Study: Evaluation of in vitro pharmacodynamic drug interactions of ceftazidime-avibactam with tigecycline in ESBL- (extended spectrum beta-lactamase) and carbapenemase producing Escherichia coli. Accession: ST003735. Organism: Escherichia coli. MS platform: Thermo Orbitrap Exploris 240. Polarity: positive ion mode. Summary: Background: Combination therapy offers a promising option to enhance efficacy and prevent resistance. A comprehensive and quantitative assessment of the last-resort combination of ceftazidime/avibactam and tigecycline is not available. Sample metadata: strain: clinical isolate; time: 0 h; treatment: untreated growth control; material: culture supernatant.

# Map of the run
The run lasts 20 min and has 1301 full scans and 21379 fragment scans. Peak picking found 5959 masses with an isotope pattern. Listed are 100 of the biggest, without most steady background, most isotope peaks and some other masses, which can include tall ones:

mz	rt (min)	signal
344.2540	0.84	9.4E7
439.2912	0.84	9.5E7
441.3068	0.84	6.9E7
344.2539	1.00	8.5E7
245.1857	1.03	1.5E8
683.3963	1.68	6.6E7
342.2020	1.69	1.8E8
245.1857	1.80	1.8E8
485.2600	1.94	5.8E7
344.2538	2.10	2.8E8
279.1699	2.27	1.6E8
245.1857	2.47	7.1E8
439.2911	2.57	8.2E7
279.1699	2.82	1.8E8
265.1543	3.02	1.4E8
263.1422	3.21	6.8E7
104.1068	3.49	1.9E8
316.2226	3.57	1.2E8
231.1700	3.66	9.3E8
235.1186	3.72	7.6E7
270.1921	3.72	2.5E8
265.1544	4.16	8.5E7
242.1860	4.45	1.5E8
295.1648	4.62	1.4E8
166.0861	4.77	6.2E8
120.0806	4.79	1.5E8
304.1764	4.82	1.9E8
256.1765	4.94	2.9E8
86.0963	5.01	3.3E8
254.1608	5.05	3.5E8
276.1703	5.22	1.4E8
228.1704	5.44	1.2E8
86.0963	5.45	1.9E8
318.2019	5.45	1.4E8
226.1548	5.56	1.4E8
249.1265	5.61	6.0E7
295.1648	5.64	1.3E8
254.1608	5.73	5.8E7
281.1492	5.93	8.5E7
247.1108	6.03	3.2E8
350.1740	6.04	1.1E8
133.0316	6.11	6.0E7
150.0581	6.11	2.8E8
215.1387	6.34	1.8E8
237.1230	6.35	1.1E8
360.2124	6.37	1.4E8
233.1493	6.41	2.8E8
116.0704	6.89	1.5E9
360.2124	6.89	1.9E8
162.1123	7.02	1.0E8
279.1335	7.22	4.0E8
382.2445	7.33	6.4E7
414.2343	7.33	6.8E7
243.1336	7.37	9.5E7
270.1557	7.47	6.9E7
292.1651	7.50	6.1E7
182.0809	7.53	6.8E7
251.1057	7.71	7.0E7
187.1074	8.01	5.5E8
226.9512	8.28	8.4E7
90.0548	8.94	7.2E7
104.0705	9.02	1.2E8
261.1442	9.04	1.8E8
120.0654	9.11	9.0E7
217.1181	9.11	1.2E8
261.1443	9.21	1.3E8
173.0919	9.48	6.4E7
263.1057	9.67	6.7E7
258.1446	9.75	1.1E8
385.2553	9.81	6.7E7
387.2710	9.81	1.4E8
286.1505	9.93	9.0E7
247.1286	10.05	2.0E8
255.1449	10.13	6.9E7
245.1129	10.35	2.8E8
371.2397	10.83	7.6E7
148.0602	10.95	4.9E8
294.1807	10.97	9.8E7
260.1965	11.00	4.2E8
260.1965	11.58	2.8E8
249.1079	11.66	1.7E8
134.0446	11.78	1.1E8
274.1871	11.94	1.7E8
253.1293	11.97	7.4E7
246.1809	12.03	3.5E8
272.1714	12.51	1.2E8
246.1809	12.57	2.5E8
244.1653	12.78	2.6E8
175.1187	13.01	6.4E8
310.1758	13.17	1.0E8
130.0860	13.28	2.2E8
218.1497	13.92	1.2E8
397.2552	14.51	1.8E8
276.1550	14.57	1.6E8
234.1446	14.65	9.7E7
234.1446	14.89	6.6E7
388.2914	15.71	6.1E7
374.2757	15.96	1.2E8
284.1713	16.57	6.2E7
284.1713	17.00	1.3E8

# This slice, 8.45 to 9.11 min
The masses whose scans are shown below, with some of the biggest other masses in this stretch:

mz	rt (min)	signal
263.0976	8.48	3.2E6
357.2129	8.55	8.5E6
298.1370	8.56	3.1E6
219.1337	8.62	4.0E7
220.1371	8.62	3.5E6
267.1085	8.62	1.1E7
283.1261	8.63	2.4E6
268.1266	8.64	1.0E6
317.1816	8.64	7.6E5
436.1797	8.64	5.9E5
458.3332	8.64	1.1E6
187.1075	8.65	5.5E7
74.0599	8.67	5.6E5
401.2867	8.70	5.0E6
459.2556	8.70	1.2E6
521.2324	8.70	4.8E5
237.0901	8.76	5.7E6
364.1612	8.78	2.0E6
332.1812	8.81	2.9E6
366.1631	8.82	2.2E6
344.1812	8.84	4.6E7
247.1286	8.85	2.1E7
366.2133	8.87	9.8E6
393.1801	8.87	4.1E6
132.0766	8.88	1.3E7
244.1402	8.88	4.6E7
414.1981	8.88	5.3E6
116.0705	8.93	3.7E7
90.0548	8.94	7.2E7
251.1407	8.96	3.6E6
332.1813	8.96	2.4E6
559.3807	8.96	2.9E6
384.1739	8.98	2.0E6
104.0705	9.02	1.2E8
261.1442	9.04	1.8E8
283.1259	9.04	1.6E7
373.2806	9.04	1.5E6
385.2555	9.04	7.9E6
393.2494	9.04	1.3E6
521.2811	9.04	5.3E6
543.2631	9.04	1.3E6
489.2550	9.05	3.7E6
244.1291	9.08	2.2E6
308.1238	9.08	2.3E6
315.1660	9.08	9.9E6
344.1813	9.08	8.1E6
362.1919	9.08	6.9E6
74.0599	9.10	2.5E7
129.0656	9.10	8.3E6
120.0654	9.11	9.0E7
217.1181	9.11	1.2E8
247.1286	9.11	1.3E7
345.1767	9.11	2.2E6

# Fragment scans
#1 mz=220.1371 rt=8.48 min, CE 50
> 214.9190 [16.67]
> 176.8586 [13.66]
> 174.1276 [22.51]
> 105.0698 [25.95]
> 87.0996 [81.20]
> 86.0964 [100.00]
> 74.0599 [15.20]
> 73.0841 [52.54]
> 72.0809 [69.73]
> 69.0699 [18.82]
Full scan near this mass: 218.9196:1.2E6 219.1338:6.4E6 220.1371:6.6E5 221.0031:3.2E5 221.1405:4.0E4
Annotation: C9H19N2O4+; most likely C9H18N2O4 as [M+H]+. No structure assigned. What was isolated is the M+1 isotope of that ion. (p = 0.93)

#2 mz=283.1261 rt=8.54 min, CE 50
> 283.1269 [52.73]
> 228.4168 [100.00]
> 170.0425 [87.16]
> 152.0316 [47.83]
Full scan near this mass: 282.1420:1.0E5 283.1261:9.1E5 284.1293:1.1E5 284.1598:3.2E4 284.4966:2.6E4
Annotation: C11H20N2NaO5+; most likely C11H20N2O5 as [M+Na]+. No structure assigned. (p = 0.98).
Structure candidates for C11H20N2O5 [M+Na]+, most likely first: Leu-Glu, CC(C)CC(N)C(=O)NC(CCC(=O)O)C(=O)O 0.12 | Isoleucylglutamate, CCC(C)C(N)C(=O)NC(CCC(=O)O)C(=O)O 0.04 | not listed 0.84
Peak formulas, by exact mass: 152.0316: C5H7NNaO3+ (loss of C6H13NO2) | 170.0425: C5H9NNaO4+ (loss of C6H11NO) | 283.1269: C11H20N2NaO5+ (precursor)

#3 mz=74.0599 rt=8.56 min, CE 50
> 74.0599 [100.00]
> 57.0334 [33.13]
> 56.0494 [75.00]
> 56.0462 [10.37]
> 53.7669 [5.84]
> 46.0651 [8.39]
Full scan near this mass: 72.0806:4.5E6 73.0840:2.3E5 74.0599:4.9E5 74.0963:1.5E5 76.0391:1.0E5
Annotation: C3H8NO+; most likely C3H7NO as [M+H]+. No structure assigned. (p = 0.99).
Structure candidates for C3H7NO [M+H]+, most likely first: Propanamide, CCC(N)=O 0.13 | Aminoacetone, CC(=O)CN 0.13 | 3-methyloxiran-2-amine, CC1OC1N 0.05 | 2-aminocyclopropan-1-ol, NC1CC1O 0.04 | 3-Aminopropanal, NCCC=O 0.04 | not listed 0.61
Peak formulas, by exact mass: 46.0651: C2H8N+ (loss of CO) | 56.0494: C3H6N+ (loss of H2O) | 57.0334: C3H5O+ (loss of NH3) | 74.0599: C3H8NO+ (precursor)

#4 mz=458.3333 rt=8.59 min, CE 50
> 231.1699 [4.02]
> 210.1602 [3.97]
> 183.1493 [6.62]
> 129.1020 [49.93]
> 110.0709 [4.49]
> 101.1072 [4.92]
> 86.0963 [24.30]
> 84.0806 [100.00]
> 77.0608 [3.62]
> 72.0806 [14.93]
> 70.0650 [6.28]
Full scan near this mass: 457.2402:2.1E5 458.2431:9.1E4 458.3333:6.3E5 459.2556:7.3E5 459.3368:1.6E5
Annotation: Composition C22H44N5O5+; not identified further. (p = 1.00). Class: Polypeptides.
Peak formulas, by exact mass: 70.0650: C4H8N+ | 72.0806: C4H10N+ | 84.0806: C5H10N+ | 86.0963: C5H12N+ | 101.1072: C5H13N2+ | 110.0709: C5H8N3+ | 129.1020: C6H13N2O+ | 183.1493: C10H19N2O+ | 231.1699: C11H23N2O3+

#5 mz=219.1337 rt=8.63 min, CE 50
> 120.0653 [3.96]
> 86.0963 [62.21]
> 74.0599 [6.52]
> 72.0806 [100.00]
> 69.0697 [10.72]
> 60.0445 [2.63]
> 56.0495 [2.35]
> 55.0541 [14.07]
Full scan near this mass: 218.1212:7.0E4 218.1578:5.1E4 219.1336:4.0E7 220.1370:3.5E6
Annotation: C9H19N2O4+; most likely C9H18N2O4 as [M+H]+. No structure assigned. (p = 0.99).
Structure candidates for C9H18N2O4 [M+H]+, most likely first: isoleucylserine, CCC(C)C(N)C(=O)NC(CO)C(=O)O 0.26 | Leu-Ser, CC(C)CC(N)C(=O)NC(CO)C(=O)O 0.06 | not listed 0.68
Peak formulas, by exact mass: 55.0541: C4H7+ (loss of C5H12N2O4) | 69.0697: C5H9+ (loss of C4H10N2O4) | 72.0806: C4H10N+ (loss of C5H9NO4) | 74.0599: C3H8NO+ (loss of C6H11NO3) | 86.0963: C5H12N+ (loss of C4H7NO4)

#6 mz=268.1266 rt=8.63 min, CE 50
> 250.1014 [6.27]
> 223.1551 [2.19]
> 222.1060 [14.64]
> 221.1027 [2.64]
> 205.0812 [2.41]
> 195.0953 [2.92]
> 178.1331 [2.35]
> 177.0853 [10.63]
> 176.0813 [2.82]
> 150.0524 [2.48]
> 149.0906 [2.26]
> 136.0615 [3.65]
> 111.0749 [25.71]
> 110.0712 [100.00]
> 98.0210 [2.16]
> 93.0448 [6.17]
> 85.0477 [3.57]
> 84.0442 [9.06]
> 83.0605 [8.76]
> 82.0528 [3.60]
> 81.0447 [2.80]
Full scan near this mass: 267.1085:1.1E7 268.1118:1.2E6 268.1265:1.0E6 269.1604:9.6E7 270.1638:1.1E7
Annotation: Composition C10H19N3NaO4+; not identified further. Another ion of the same compound would help confirm this. (p = 0.95).
Peak formulas, by exact mass: 83.0605: C4H7N2+ (loss of C6H12NNaO4) | 84.0442: C4H6NO+ (loss of C6H13N2NaO3) | 93.0448: C5H5N2+ | 110.0712: C5H8N3+ (loss of C5H11NaO4)

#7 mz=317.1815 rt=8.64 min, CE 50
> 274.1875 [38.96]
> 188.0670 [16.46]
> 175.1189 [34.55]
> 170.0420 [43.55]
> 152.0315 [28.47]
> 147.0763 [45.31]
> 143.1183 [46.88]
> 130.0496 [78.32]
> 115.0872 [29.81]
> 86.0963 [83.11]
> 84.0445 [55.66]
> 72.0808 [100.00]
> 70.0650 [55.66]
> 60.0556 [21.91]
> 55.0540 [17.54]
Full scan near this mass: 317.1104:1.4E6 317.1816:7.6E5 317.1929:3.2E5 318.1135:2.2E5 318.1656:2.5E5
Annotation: C13H25N4O5+; most likely C13H24N4O5 as [M+H]+. No structure assigned. (p = 0.99).
Peak formulas, by exact mass: 55.0540: C4H7+ | 70.0650: C4H8N+ | 72.0808: C4H10N+ | 84.0445: C4H6NO+ | 86.0963: C5H12N+ | 115.0872: C5H11N2O+ | 130.0496: C5H8NO3+ (loss of C8H17N3O2) | 143.1183: C7H15N2O+ (loss of C6H10N2O4) | 147.0763: C5H11N2O3+ (loss of C8H14N2O2) | 175.1189: C6H15N4O2+ (loss of C7H10O3) | 188.0670: C6H10N3O4+ (loss of C7H15NO)

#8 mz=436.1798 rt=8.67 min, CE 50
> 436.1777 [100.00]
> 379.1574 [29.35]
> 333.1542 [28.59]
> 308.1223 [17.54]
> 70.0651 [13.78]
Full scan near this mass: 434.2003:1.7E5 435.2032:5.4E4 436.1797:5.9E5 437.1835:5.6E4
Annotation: C17H27N5NaO7+; most likely C17H27N5O7 as [M+Na]+. No structure assigned. (p = 0.92).
Structure candidates for C17H27N5O7 [M+Na]+, most likely first: CC(=O)NC(C)C(=O)N1CCCC1C(=O)NCC(=O)NC(C)C(=O)NCC(=O)O (in silico) 0.14 | not listed 0.86
Peak formulas, by exact mass: 70.0651: C4H8N+ | 308.1223: C12H19N3NaO5+ (loss of C5H8N2O2) | 379.1574: C15H24N4NaO6+ (loss of C2H3NO) | 436.1777: C17H27N5NaO7+ (precursor)

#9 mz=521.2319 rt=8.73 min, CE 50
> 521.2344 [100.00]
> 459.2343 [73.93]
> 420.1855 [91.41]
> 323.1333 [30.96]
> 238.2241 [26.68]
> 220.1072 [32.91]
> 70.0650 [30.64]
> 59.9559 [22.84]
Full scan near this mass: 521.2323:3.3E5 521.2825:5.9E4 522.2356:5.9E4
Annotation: C21H34N6NaO8+; most likely C21H34N6O8 as [M+Na]+. No structure assigned. (p = 0.91). Class: Polypeptides. Another ion of the same compound would help confirm this.
Peak formulas, by exact mass: 70.0650: C4H8N+ | 220.1072: C11H14N3O2+ | 323.1333: C14H22NNaO6+• | 420.1855: C17H27N5NaO6+ (loss of C4H7NO2) | 521.2344: C21H34N6NaO8+ (precursor)

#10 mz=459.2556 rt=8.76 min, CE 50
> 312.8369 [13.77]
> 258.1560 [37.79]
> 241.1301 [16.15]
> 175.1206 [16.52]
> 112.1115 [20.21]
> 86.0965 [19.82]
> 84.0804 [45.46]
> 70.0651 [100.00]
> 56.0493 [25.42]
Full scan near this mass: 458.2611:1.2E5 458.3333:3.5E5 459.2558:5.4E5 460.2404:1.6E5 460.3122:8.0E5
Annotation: Ion formula probably C19H35N6O7+. The call may need more than this one scan. (p = 0.72).
Peak formulas, by exact mass: 56.0493: C3H6N+ | 70.0651: C4H8N+ | 84.0804: C5H10N+ | 86.0965: C5H12N+ | 112.1115: C7H14N+ | 241.1301: C10H17N4O3+ | 258.1560: C10H20N5O3+

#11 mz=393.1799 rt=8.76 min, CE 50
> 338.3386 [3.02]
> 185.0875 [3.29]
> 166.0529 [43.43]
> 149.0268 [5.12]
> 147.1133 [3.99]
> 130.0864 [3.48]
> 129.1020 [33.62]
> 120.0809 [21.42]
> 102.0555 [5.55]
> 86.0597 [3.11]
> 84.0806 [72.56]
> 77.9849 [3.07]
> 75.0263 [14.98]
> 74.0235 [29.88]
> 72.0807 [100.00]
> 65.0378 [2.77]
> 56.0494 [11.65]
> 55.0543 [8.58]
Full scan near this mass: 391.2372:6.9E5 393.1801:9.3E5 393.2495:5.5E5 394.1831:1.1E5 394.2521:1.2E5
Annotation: Ion formula probably C15H29N4O6S+. (p = 0.85).
Peak formulas, by exact mass: 55.0543: C4H7+ | 56.0494: C3H6N+ | 72.0807: C4H10N+ | 74.0235: C2H4NO2+ | 75.0263: C3H7S+ | 84.0806: C5H10N+ | 102.0555: C4H8NO2+ | 120.0809: C8H10N+ | 129.1020: C6H13N2O+ | 149.0268: C5H9O3S+ | 166.0529: C5H12NO3S+

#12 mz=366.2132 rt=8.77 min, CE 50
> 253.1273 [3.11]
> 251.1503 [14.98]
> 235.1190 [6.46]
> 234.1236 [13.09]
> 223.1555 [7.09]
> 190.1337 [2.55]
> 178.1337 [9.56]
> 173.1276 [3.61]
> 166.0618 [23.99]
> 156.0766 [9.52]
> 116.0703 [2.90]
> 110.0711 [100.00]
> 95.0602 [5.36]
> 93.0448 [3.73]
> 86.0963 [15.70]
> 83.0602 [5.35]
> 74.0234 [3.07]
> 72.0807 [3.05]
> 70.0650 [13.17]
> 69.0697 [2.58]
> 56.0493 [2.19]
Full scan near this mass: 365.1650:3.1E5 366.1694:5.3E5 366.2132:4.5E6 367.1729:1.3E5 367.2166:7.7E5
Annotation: Tentatively CC(C)CC(N)C(=O)NC(Cc1cnc[nH]1)C(=O)N1CCCC1C(=O)O or a related isomer (C17H27N5O4, [M+H]+). (p = 0.52).
Structure candidates for C17H27N5O4 [M+H]+, most likely first: CC(C)CC(N)C(=O)NC(Cc1cnc[nH]1)C(=O)N1CCCC1C(=O)O 0.39 | CCC(C)C(N)C(=O)NC(Cc1cnc[nH]1)C(=O)N1CCCC1C(=O)O 0.17 | not listed 0.44
Peak formulas, by exact mass: 70.0650: C4H8N+ | 83.0602: C4H7N2+ | 86.0963: C5H12N+ | 95.0602: C5H7N2+ | 110.0711: C5H8N3+ | 156.0766: C6H10N3O2+ | 166.0618: C7H8N3O2+ | 178.1337: C10H16N3+ (loss of C7H12N2O4) | 223.1555: C11H19N4O+ (loss of C6H9NO3) | 234.1236: C12H16N3O2+ (loss of C5H12N2O2) | 235.1190: C11H15N4O2+ (loss of C6H13NO2) | 251.1503: C12H19N4O2+ (loss of C5H9NO2)

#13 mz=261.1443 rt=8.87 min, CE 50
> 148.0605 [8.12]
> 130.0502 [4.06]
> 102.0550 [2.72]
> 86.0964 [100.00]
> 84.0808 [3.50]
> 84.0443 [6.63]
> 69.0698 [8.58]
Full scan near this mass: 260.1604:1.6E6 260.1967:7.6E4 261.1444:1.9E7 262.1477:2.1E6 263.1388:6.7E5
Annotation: Level 2: Leu-Glu | C11H20N2O5 | [M+H]+ | CC(C)CC(N)C(=O)NC(CCC(=O)O)C(=O)O The spectrum does not separate it from Isoleucylglutamate (CCC(C)C(N)C(=O)NC(CCC(=O)O)C(=O)O).
Peak formulas, by exact mass: 69.0698: C5H9+ (loss of C6H12N2O5) | 84.0443: C4H6NO+ (loss of C7H15NO4) | 84.0808: C5H10N+ (loss of C6H11NO5) | 86.0964: C5H12N+ (loss of C6H9NO5) | 102.0550: C4H8NO2+ (loss of C7H13NO3) | 130.0502: C5H8NO3+ (loss of C6H13NO2) | 148.0605: C5H10NO4+ (loss of C6H11NO)

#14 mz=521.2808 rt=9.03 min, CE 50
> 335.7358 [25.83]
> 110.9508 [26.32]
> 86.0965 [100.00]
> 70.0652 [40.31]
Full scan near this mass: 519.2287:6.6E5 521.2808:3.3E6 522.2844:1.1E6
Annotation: Elutes with scan 13, and the two masses fit one molecule, C11H20N2O5, as [M+H]+ there and [2M+H]+ here. Likely Leu-Glu, CC(C)CC(N)C(=O)NC(CCC(=O)O)C(=O)O or a close isomer (C11H20N2O5, [2M+H]+). Another ion of the same compound would help confirm this. (p = 0.73).
Peak formulas, by exact mass: 70.0652: C4H8N+ | 86.0965: C5H12N+

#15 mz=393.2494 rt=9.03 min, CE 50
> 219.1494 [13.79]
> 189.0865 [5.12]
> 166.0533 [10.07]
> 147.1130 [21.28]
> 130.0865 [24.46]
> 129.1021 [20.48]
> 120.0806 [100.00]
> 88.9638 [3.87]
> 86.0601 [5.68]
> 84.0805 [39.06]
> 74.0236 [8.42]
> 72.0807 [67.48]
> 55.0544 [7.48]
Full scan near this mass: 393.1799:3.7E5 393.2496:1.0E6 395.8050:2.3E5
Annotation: Tentatively valylphenylalanyllysine, CC(C)C(N)C(=O)NC(Cc1ccccc1)C(=O)NC(CCCCN)C(=O)O or a related isomer (C20H32N4O4, [M+H]+). (p = 0.69). Class: Polypeptides.
Peak formulas, by exact mass: 55.0544: C4H7+ | 72.0807: C4H10N+ | 74.0236: C2H4NO2+ | 84.0805: C5H10N+ | 86.0601: C4H8NO+ | 120.0806: C8H10N+ | 129.1021: C6H13N2O+ | 130.0865: C6H12NO2+ | 147.1130: C6H15N2O2+ | 166.0533: C11H6N2+• | 189.0865: C7H13N2O4+ | 219.1494: C13H19N2O+ (loss of C7H14N2O3)

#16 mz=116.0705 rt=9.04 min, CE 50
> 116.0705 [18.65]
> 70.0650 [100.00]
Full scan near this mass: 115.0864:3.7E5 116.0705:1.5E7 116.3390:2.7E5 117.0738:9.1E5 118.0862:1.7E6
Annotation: C5H10NO2+; most likely C5H9NO2 as [M+H]+. No structure assigned. (p = 0.83). Class: Carboxylic acids and derivatives. This scan alone may not settle the call.
Structure candidates for C5H9NO2 [M+H]+, most likely first: Proline, O=C(O)C1CCCN1 0.33 | not listed 0.67
Peak formulas, by exact mass: 70.0650: C4H8N+ (loss of CH2O2) | 116.0705: C5H10NO2+ (precursor)

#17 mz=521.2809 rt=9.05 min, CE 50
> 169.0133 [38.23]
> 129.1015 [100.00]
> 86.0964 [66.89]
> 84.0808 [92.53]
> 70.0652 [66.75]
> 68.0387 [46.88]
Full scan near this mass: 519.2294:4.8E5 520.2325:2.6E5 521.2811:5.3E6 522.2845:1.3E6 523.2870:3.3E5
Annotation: Comes out with scan 13, and the two masses fit one molecule, C11H20N2O5, as [M+H]+ there and [2M+H]+ here. Likely Leu-Glu, CC(C)CC(N)C(=O)NC(CCC(=O)O)C(=O)O or a close isomer (C11H20N2O5, [2M+H]+). Another ion of the same compound would help confirm this. (p = 0.70).
Peak formulas, by exact mass: 70.0652: C4H8N+ | 84.0808: C5H10N+ | 86.0964: C5H12N+ | 129.1015: C6H13N2O+ | 169.0133: C7H5O5+

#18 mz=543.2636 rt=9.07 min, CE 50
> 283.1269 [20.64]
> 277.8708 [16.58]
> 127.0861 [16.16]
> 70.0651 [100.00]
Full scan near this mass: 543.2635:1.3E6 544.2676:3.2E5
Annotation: Elutes with scan 13, and together they fit one molecule, C11H20N2O5, as [M+H]+ there and [2M+Na]+ here. Likely Leu-Glu, CC(C)CC(N)C(=O)NC(CCC(=O)O)C(=O)O or a close isomer (C11H20N2O5, [2M+Na]+). Another ion of the same compound would help confirm this. (p = 0.70).
Peak formulas, by exact mass: 70.0651: C4H8N+ | 127.0861: C6H11N2O+ | 283.1269: C11H20N2NaO5+

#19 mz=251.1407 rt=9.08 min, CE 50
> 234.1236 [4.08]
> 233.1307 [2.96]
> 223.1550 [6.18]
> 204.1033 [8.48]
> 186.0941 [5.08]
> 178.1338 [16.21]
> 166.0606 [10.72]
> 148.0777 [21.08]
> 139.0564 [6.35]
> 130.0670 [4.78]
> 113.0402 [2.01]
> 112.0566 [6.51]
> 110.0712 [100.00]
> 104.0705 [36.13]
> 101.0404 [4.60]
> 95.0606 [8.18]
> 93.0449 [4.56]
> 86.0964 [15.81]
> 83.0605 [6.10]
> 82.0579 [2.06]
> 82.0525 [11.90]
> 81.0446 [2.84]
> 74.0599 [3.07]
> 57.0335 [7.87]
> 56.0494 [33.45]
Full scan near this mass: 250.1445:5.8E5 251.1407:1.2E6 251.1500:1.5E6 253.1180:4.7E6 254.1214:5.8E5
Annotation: By mass alone: 104.0705 C4H10NO2+, 95.0606 C5H7N2+, 86.0964 C5H12N+, 83.0605 C4H7N2+, 57.0335 C3H5O+, 56.0494 C3H6N+. The spectrum may be mixed.

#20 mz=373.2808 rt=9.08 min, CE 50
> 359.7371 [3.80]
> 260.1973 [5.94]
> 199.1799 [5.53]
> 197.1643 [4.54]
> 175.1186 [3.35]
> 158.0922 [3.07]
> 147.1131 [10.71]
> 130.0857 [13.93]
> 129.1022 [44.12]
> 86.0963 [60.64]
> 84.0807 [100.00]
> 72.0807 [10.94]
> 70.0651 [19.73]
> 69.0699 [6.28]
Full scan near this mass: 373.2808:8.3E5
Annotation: Tentatively Leu-Lys-Leu, CC(C)CC(N)C(=O)NC(CCCCN)C(=O)NC(CC(C)C)C(=O)O or a related isomer (C18H36N4O4, [M+H]+). (p = 0.52).
Peak formulas, by exact mass: 69.0699: C5H9+ | 70.0651: C4H8N+ | 72.0807: C4H10N+ | 84.0807: C5H10N+ | 86.0963: C5H12N+ | 129.1022: C6H13N2O+ | 130.0857: C6H12NO2+ | 147.1131: C6H15N2O2+ | 197.1643: C11H21N2O+ (loss of C7H16N2O3) | 199.1799: C11H23N2O+ (loss of C7H14N2O3) | 260.1973: C12H26N3O3+ (loss of C6H11NO)

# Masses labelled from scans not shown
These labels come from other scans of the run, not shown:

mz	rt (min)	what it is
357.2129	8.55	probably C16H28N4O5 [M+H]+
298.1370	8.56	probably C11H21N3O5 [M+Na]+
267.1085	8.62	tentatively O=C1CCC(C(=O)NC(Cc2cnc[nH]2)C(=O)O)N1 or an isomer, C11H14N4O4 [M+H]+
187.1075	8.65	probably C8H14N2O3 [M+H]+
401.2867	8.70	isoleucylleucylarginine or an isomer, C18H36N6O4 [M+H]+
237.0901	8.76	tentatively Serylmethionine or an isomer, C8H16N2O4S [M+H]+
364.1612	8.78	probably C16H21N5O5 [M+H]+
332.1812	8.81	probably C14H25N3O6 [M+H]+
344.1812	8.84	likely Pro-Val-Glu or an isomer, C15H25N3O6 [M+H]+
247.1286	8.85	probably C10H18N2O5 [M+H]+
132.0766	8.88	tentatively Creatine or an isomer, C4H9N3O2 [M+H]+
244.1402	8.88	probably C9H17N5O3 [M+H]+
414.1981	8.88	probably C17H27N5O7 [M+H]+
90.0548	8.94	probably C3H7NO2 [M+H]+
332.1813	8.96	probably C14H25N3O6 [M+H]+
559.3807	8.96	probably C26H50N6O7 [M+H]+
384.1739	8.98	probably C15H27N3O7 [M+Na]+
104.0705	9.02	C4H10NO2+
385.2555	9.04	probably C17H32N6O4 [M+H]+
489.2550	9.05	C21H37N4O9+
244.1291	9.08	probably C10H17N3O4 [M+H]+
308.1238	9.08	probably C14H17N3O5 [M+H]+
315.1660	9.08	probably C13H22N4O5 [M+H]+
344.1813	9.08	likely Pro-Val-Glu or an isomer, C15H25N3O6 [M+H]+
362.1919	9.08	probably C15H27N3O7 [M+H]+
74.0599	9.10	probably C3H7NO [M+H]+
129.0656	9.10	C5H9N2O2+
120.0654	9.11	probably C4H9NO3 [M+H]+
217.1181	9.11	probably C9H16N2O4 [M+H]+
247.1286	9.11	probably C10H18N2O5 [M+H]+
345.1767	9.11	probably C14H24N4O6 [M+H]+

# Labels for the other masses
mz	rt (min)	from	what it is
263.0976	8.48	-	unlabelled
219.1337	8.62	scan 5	probably C9H18N2O4 [M+H]+
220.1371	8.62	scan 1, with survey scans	probably an isotope peak of 219.1337
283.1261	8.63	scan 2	probably C11H20N2O5 [M+Na]+
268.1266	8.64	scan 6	probably C10H19N3NaO4+
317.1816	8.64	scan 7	probably C13H24N4O5 [M+H]+
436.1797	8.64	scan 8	probably C17H27N5O7 [M+Na]+
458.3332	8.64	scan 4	C22H44N5O5+
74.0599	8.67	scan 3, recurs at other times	probably C3H7NO [M+H]+ (perhaps background, or a peak's tail)
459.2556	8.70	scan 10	tentatively C19H35N6O7+
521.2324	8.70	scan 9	probably C21H34N6O8 [M+Na]+
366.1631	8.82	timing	probably [M+Na]+ of the molecule that gives 344.1812 (likely Pro-Val-Glu or an isomer)
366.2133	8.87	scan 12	tentatively CC(C)CC(N)C(=O)NC(Cc1cnc[nH]1)C(=O)N1CCCC1C(=O)O or an isomer, C17H27N5O4 [M+H]+
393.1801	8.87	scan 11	tentatively C15H29N4O6S+
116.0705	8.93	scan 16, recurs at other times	probably C5H9NO2 [M+H]+ (perhaps background, or a peak's tail)
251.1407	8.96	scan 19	unlabelled
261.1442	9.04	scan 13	putatively Leu-Glu or an isomer, C11H20N2O5 [M+H]+
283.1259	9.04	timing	probably [M+Na]+ of the molecule that gives 261.1442 (putatively Leu-Glu or an isomer)
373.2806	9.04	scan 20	tentatively Leu-Lys-Leu or an isomer, C18H36N4O4 [M+H]+
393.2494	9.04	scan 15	tentatively valylphenylalanyllysine or an isomer, C20H32N4O4 [M+H]+
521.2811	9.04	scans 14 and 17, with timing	probably [2M+H]+ of the molecule that gives 261.1442 (putatively Leu-Glu or an isomer)
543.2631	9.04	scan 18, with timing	probably [2M+Na]+ of the molecule that gives 261.1442 (putatively Leu-Glu or an isomer)

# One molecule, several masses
- At 8.84 min, 2 masses probably come from one molecule, likely Pro-Val-Glu or an isomer (C15H25N3O6): 344.1812 [M+H]+ and 366.1631 [M+Na]+.
- At 9.04 min, 4 masses probably come from one molecule, putatively Leu-Glu or an isomer (C11H20N2O5): 261.1442 [M+H]+, 283.1259 [M+Na]+, 521.2811 [2M+H]+ and 543.2631 [2M+Na]+.